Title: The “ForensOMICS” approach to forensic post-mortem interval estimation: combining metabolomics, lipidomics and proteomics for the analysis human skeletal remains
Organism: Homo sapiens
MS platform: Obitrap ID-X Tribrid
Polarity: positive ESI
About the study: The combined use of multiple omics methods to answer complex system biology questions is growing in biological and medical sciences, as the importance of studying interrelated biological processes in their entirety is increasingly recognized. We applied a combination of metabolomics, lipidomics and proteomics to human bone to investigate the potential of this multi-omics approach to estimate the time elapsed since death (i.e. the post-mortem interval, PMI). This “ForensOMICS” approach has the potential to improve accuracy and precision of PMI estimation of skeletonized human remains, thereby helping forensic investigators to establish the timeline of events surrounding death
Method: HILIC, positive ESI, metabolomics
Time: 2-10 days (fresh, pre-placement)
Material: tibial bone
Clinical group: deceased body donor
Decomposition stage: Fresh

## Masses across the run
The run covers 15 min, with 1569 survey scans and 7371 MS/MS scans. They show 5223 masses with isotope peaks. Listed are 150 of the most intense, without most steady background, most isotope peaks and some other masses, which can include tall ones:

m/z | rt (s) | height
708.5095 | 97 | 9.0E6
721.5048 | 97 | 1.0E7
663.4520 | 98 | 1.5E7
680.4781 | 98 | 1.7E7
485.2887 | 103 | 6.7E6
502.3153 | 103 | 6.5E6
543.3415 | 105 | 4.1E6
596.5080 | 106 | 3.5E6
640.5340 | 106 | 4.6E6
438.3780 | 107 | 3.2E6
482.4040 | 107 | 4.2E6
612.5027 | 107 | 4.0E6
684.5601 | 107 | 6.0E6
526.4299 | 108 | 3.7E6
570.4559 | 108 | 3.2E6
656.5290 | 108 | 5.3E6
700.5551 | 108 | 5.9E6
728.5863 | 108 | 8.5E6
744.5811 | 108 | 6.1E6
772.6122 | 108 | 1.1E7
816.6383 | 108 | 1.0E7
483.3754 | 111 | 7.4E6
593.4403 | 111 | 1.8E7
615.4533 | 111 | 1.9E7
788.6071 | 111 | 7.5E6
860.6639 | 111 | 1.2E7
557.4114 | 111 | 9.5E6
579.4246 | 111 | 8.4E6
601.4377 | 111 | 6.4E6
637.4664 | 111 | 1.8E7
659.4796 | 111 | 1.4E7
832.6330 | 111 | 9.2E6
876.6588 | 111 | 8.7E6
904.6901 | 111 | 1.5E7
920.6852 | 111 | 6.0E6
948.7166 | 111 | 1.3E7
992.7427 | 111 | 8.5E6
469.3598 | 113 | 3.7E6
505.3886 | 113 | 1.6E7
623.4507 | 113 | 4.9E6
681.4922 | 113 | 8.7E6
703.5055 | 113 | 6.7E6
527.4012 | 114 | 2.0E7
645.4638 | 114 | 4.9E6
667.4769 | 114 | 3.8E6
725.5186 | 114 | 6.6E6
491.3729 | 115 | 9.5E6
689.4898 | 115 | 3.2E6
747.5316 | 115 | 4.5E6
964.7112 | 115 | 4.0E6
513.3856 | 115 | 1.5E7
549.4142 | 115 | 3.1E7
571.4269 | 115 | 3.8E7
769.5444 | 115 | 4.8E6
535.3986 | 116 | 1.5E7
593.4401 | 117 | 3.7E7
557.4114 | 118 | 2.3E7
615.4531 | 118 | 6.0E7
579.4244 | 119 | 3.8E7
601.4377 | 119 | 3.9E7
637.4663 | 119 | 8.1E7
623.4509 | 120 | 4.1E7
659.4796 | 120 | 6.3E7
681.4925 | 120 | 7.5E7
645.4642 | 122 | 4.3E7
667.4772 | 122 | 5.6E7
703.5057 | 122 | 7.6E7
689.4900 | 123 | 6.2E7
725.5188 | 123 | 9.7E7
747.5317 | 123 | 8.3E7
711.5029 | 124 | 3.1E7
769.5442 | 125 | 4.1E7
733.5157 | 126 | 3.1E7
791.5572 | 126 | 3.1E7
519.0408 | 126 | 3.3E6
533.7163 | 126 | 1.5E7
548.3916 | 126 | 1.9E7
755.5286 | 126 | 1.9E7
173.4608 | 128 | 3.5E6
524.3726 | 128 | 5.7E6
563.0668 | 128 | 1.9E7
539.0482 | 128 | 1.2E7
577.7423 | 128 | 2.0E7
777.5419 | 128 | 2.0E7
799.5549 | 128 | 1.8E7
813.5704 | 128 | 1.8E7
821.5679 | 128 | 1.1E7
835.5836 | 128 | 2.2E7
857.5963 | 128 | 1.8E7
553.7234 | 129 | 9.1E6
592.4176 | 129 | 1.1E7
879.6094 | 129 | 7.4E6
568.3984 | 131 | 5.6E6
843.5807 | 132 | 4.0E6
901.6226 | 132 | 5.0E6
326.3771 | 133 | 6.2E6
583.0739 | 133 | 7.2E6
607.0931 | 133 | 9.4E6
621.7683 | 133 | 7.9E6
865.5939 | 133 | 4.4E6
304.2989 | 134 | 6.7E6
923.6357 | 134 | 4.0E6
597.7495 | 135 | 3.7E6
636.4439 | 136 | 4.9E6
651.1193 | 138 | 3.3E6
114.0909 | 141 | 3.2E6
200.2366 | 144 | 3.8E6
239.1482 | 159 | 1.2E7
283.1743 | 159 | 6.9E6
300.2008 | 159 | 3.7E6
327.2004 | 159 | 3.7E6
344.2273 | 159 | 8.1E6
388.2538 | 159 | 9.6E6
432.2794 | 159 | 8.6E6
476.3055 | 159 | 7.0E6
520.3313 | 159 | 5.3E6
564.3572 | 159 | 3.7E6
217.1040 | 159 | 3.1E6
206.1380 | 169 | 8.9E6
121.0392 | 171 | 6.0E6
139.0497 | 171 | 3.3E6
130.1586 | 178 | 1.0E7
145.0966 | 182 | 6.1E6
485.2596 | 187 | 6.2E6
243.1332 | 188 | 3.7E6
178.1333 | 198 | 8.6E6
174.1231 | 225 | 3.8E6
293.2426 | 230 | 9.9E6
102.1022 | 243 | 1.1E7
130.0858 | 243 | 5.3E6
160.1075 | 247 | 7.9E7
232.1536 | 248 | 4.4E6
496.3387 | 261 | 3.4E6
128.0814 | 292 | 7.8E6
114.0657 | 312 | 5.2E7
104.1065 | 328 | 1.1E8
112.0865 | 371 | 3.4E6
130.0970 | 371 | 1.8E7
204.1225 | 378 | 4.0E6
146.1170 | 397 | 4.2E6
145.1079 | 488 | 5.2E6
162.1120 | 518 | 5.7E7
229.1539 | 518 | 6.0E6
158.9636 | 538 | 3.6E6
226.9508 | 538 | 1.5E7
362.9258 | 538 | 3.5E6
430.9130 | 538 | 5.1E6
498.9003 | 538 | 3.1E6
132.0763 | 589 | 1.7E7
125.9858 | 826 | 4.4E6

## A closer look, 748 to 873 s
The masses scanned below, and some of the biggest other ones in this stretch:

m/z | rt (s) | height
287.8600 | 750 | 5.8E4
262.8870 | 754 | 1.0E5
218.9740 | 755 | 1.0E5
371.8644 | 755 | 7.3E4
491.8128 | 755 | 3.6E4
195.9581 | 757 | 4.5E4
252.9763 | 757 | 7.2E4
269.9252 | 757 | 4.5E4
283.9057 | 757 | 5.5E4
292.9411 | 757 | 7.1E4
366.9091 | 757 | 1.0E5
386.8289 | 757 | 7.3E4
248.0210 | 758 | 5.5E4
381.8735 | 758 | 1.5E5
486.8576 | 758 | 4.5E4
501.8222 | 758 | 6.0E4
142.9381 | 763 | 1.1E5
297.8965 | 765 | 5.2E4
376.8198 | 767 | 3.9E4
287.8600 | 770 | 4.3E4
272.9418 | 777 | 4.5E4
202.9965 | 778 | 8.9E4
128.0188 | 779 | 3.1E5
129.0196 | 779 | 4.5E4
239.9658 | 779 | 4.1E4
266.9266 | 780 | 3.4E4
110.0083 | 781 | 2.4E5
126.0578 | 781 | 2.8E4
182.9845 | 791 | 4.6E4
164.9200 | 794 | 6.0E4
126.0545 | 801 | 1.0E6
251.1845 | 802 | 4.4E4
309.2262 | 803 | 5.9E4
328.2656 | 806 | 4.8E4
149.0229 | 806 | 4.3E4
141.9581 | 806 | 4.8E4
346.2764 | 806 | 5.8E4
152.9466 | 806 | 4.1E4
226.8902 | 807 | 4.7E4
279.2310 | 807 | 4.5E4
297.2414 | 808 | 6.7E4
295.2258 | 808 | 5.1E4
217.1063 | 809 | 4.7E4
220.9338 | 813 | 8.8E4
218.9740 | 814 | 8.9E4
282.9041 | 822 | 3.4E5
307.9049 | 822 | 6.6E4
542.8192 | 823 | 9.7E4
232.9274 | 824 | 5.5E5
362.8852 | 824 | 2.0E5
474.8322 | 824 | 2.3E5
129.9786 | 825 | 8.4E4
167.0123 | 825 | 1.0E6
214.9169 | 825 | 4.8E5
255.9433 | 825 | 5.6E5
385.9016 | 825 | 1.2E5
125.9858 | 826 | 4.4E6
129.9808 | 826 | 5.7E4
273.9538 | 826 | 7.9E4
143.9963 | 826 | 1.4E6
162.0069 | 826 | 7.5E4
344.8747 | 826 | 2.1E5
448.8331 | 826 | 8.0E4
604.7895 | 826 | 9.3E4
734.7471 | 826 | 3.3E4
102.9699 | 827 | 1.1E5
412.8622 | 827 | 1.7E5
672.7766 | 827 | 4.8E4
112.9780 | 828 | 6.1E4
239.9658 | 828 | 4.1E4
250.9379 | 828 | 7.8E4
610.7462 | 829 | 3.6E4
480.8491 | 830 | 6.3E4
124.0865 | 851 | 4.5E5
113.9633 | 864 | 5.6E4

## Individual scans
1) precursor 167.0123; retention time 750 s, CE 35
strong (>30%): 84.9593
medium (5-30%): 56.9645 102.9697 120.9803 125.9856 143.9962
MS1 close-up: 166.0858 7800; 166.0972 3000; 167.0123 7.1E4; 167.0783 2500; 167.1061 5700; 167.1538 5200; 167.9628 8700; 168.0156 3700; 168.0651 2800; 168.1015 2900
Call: Likely calcium adduct ion: CaC5H7N2O2+.

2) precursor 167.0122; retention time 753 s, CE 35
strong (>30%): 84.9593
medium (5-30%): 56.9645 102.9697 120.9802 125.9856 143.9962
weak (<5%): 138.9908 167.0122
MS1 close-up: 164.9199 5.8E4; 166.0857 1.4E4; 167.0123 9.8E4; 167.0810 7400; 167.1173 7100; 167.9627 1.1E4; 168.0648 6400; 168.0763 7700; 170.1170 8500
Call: Likely inorganic or metal-containing ion.

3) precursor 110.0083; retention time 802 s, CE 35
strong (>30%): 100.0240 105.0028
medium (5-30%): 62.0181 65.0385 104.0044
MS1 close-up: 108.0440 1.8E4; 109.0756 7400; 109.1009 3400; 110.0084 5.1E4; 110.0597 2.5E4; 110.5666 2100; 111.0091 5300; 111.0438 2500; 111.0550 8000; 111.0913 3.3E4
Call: Likely magnesium adduct ion: MgC3H4NO2+. A better scan would help confirm this.

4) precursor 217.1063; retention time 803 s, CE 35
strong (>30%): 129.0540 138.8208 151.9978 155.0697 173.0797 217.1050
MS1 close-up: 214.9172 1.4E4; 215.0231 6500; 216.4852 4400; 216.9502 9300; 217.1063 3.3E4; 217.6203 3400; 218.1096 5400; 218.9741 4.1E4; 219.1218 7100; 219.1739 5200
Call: C10H17O5+; most likely C10H16O5 as [M+H]+. No structure assigned. A better scan would help confirm this.

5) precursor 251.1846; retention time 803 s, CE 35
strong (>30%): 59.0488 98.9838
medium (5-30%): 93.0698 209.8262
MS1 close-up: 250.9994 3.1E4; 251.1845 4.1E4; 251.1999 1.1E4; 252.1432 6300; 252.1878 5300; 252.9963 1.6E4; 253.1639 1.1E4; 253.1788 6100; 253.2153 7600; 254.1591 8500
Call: Fragment formulas: 93.0698 C7H9+, 59.0488 C3H7O+. Best ion formula, uncertain: C12H27O5+. The spectrum may be mixed.
Structure candidates for C12H26O5 [M+H]+, most likely first: Tetrapropylene glycol, CC(O)COC(C)COC(C)COC(C)CO (40%); not listed (60%)

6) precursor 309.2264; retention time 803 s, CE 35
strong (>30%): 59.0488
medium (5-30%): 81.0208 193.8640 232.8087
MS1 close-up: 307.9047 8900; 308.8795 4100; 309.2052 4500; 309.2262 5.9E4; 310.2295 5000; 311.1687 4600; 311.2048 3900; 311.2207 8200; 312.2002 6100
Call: [M+H]+ of C15H32O6; best candidate, uncertain: PPG (5), CC(O)COC(C)COC(C)COC(C)COC(C)CO.
Structure candidates for C15H32O6 [M+H]+, most likely first: PPG (5), CC(O)COC(C)COC(C)COC(C)COC(C)CO (53%); not listed (47%)

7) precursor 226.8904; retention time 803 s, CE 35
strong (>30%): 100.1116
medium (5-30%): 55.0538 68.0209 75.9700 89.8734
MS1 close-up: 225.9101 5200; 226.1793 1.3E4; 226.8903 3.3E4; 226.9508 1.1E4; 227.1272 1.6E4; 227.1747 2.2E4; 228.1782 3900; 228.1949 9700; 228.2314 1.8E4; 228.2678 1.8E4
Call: Unassigned. The spectrum may be mixed.

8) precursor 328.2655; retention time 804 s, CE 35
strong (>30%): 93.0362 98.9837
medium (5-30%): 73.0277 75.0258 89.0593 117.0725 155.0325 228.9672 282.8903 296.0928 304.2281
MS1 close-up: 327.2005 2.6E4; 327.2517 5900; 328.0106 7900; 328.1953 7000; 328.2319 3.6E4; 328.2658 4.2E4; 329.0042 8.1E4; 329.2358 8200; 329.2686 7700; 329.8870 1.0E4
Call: Not annotated. The spectrum may be mixed.

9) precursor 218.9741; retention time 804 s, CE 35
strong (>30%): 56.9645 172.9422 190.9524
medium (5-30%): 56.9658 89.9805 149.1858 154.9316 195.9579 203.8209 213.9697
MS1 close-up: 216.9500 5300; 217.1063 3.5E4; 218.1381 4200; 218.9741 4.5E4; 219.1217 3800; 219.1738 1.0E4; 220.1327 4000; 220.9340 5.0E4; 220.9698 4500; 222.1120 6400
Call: Likely inorganic or metal-containing ion.

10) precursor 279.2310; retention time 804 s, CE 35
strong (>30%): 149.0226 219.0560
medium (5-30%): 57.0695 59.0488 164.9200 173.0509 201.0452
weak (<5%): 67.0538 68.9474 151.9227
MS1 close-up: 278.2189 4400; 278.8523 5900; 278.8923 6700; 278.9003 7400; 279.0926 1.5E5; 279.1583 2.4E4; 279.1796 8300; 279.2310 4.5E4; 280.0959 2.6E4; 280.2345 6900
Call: Composition C18H31O2+; not identified further. A better scan would help confirm this. The spectrum may be mixed.

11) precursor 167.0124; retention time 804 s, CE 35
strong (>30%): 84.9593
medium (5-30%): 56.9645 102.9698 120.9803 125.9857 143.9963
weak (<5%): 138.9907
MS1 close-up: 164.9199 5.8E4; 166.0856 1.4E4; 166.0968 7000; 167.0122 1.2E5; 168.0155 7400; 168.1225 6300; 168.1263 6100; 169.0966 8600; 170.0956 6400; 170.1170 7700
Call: Likely calcium adduct ion: CaC5H7N2O2+.

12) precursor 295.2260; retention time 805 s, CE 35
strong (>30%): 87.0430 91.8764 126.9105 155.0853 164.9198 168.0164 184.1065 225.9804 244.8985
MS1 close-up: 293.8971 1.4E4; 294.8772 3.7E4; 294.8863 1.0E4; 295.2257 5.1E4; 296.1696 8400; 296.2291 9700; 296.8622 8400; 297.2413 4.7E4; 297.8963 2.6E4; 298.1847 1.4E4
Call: Composition C18H31O3+; not identified further. A better scan would help confirm this. Much of the strong signal is not assigned to this ion.

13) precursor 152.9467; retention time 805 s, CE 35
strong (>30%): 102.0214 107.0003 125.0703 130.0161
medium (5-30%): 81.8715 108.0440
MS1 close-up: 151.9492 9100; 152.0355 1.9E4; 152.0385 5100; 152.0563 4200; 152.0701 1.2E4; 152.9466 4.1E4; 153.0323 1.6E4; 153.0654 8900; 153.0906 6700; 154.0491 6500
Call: Unassigned.

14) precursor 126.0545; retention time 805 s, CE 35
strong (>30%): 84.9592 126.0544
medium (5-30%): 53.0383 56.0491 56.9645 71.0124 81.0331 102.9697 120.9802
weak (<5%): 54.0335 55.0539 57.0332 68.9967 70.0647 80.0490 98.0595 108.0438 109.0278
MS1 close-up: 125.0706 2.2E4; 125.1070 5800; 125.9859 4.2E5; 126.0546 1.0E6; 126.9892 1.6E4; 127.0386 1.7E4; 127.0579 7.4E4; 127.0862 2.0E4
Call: Losses from the precursor: CH3NO to 81.0331, CH2O2 to 80.0490. Assigned ions: 81.0331 C5H5O+, 80.0490 C5H6N+, 71.0124 C3H3O2+, 56.0491 C3H6N+, 54.0335 C3H4N+, 53.0383 C4H5+. C6H8NO2+; most likely C6H7NO2 as [M+H]+. No structure assigned.

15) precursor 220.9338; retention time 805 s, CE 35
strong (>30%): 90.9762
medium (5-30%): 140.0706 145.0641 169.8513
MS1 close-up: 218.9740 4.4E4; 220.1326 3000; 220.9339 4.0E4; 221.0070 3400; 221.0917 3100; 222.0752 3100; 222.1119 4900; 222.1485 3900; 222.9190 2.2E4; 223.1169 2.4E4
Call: Likely inorganic or metal-containing ion.

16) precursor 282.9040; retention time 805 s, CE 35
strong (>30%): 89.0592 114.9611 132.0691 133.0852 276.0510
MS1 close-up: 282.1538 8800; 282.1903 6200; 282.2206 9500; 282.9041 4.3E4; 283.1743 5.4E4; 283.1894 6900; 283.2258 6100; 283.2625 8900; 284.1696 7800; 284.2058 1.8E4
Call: Likely inorganic or metal-containing ion. A better scan would help confirm this. The spectrum may be mixed.

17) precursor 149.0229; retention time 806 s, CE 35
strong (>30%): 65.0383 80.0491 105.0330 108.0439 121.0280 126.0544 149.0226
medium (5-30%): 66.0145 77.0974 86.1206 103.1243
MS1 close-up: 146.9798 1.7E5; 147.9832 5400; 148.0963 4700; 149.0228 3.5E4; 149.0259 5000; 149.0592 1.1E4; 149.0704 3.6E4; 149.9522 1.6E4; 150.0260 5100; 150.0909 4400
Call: Losses from the precursor: CO to 121.0280, CO2 to 105.0330. Composition C8H5O3+; not identified further. Much of the strong signal is not assigned to this ion. The spectrum may be mixed.

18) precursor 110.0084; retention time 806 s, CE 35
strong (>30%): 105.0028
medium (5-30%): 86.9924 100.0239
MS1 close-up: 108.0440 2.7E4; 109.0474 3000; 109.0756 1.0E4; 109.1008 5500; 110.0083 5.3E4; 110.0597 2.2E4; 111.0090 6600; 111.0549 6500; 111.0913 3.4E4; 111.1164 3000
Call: Likely magnesium adduct ion: MgC3H4NO2+.

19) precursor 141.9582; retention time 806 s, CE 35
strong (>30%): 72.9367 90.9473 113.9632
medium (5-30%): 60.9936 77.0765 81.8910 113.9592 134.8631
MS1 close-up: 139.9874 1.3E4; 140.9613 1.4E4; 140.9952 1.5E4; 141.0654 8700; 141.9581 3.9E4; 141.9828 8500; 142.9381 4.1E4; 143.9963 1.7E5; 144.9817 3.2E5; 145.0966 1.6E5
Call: Likely inorganic or metal-containing ion.

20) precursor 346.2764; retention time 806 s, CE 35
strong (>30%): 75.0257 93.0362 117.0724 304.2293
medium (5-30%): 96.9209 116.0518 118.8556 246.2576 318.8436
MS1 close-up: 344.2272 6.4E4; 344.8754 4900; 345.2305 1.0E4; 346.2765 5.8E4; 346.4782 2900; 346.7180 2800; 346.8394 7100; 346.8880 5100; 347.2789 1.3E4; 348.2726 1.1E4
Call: Losses from the precursor: C3H6 to 304.2293. Tentative formulas, best first: C19H40NO2S+ 0.46.

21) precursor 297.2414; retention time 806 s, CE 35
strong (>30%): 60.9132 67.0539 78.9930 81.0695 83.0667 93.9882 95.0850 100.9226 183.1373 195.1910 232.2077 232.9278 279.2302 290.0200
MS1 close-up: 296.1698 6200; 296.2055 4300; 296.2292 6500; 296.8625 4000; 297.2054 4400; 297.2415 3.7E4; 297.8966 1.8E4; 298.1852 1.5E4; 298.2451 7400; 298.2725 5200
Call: Losses from the precursor: H2O to 279.2302. Composition C18H33O3+; not identified further. Much of the strong signal is not assigned to this ion.

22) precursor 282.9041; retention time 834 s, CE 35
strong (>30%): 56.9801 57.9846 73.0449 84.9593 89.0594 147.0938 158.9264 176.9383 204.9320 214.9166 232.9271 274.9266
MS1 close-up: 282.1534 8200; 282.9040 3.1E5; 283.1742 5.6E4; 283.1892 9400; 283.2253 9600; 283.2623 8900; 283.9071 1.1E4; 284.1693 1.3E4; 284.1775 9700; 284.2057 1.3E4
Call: Likely inorganic or metal-containing ion.

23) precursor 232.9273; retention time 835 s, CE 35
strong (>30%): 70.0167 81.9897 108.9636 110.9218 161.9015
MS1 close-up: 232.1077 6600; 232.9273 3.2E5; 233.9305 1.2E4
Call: Likely inorganic or metal-containing ion.

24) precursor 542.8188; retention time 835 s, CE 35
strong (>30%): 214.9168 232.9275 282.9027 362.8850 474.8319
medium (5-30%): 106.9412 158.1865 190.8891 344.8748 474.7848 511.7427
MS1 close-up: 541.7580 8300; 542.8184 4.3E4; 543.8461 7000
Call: Likely inorganic or metal-containing ion.

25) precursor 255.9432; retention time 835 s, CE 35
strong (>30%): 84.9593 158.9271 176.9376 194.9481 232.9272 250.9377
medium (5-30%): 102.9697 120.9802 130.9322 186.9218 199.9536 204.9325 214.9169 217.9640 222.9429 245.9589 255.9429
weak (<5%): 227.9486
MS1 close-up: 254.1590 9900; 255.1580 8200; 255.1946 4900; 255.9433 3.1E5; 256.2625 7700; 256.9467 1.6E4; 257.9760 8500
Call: Likely inorganic or metal-containing ion.

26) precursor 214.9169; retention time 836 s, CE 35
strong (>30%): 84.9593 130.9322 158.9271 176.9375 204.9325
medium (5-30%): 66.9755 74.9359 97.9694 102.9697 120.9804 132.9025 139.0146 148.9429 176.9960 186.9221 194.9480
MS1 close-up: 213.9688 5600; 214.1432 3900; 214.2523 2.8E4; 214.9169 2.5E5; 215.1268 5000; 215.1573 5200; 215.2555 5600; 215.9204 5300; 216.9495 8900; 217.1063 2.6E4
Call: Likely inorganic or metal-containing ion.

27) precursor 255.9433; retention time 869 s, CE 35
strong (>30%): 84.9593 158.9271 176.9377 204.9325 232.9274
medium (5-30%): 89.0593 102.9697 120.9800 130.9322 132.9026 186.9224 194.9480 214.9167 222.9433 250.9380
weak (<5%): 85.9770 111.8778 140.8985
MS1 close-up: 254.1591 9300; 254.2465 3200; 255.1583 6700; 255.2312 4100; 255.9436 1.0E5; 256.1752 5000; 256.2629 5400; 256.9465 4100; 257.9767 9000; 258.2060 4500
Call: Likely inorganic or metal-containing ion.

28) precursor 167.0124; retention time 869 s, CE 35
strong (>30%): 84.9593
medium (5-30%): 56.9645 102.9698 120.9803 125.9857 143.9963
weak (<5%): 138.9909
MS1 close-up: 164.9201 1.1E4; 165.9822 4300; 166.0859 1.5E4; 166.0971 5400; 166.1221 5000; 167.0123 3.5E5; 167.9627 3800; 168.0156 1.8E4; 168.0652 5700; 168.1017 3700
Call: Likely calcium adduct ion: CaC5H7N2O2+.

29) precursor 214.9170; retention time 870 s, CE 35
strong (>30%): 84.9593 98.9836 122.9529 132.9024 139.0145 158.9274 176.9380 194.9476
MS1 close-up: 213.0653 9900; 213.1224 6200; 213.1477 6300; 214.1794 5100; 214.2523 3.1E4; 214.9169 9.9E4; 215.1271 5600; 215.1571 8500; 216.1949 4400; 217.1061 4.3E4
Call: Likely inorganic or metal-containing ion.

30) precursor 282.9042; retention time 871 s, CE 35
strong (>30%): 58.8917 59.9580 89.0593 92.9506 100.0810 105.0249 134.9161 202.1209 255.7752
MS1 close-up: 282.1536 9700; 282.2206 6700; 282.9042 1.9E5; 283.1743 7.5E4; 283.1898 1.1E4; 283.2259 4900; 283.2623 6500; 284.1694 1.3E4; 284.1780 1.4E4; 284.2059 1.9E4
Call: Likely inorganic or metal-containing ion. A better scan would help confirm this.

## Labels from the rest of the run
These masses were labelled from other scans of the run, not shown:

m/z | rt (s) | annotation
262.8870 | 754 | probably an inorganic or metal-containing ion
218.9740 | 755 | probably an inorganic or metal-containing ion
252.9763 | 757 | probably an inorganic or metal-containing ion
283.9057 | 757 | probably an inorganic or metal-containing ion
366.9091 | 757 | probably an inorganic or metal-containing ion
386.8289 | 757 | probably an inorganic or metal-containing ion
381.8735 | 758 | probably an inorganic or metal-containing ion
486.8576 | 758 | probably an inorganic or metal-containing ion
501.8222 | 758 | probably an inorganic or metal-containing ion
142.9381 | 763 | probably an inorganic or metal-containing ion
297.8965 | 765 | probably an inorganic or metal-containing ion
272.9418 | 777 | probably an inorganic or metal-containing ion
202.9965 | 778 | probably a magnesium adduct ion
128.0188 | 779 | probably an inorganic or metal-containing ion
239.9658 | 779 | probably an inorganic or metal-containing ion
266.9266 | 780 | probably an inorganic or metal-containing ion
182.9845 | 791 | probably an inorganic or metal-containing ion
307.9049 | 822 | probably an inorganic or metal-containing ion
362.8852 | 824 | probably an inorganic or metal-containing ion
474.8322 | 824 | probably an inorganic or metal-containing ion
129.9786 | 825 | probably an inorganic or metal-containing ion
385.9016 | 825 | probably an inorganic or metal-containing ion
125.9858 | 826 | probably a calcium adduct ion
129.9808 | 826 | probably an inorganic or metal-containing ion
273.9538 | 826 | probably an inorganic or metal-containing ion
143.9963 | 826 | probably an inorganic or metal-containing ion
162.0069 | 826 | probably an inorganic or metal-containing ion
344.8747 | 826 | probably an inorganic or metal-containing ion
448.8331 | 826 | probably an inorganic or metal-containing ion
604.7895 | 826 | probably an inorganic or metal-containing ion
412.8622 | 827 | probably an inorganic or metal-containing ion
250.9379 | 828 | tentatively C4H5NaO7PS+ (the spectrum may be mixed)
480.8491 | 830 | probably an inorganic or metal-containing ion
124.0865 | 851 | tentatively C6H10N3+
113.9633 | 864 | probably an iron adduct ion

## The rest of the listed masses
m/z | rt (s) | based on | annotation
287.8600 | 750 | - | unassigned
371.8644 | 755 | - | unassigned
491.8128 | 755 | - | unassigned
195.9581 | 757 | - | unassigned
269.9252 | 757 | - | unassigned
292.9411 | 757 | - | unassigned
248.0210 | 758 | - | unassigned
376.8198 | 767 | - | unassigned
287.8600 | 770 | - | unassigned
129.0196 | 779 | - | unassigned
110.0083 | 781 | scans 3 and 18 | probably a magnesium adduct ion
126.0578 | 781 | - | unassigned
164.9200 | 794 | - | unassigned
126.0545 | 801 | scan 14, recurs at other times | probably C6H7NO2 [M+H]+ (perhaps background, or a peak's tail)
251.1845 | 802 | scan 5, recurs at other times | tentatively C12H27O5+ (the spectrum may be mixed) (perhaps background, or a peak's tail)
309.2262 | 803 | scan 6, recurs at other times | tentatively PPG (5), C15H32O6 [M+H]+, usually a lab contaminant (perhaps background, or a peak's tail)
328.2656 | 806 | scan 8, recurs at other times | unassigned (perhaps background, or a peak's tail)
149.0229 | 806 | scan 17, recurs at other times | probably C8H5O3+ (the spectrum may be mixed) (perhaps background, or a peak's tail)
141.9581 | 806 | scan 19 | probably an inorganic or metal-containing ion
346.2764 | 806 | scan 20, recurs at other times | unassigned (perhaps background, or a peak's tail)
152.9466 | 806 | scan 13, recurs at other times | unassigned (perhaps background, or a peak's tail)
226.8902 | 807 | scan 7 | unassigned
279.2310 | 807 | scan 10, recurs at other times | probably C18H31O2+ (the spectrum may be mixed) (perhaps background, or a peak's tail)
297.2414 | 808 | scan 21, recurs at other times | probably C18H33O3+ (the spectrum may be mixed) (perhaps background, or a peak's tail)
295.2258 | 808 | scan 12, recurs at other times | probably C18H31O3+ (the spectrum may be mixed) (perhaps background, or a peak's tail)
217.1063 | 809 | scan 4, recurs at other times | probably C10H16O5 [M+H]+ (perhaps background, or a peak's tail)
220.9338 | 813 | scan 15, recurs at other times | probably an inorganic or metal-containing ion (perhaps background, or a peak's tail)
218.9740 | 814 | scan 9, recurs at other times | probably an inorganic or metal-containing ion (perhaps background, or a peak's tail)
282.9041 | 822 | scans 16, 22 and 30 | probably an inorganic or metal-containing ion
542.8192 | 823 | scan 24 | probably an inorganic or metal-containing ion
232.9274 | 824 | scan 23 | probably an inorganic or metal-containing ion
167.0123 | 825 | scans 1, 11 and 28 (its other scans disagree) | probably a calcium adduct ion
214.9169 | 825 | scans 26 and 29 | probably an inorganic or metal-containing ion
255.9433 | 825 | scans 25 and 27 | probably an inorganic or metal-containing ion
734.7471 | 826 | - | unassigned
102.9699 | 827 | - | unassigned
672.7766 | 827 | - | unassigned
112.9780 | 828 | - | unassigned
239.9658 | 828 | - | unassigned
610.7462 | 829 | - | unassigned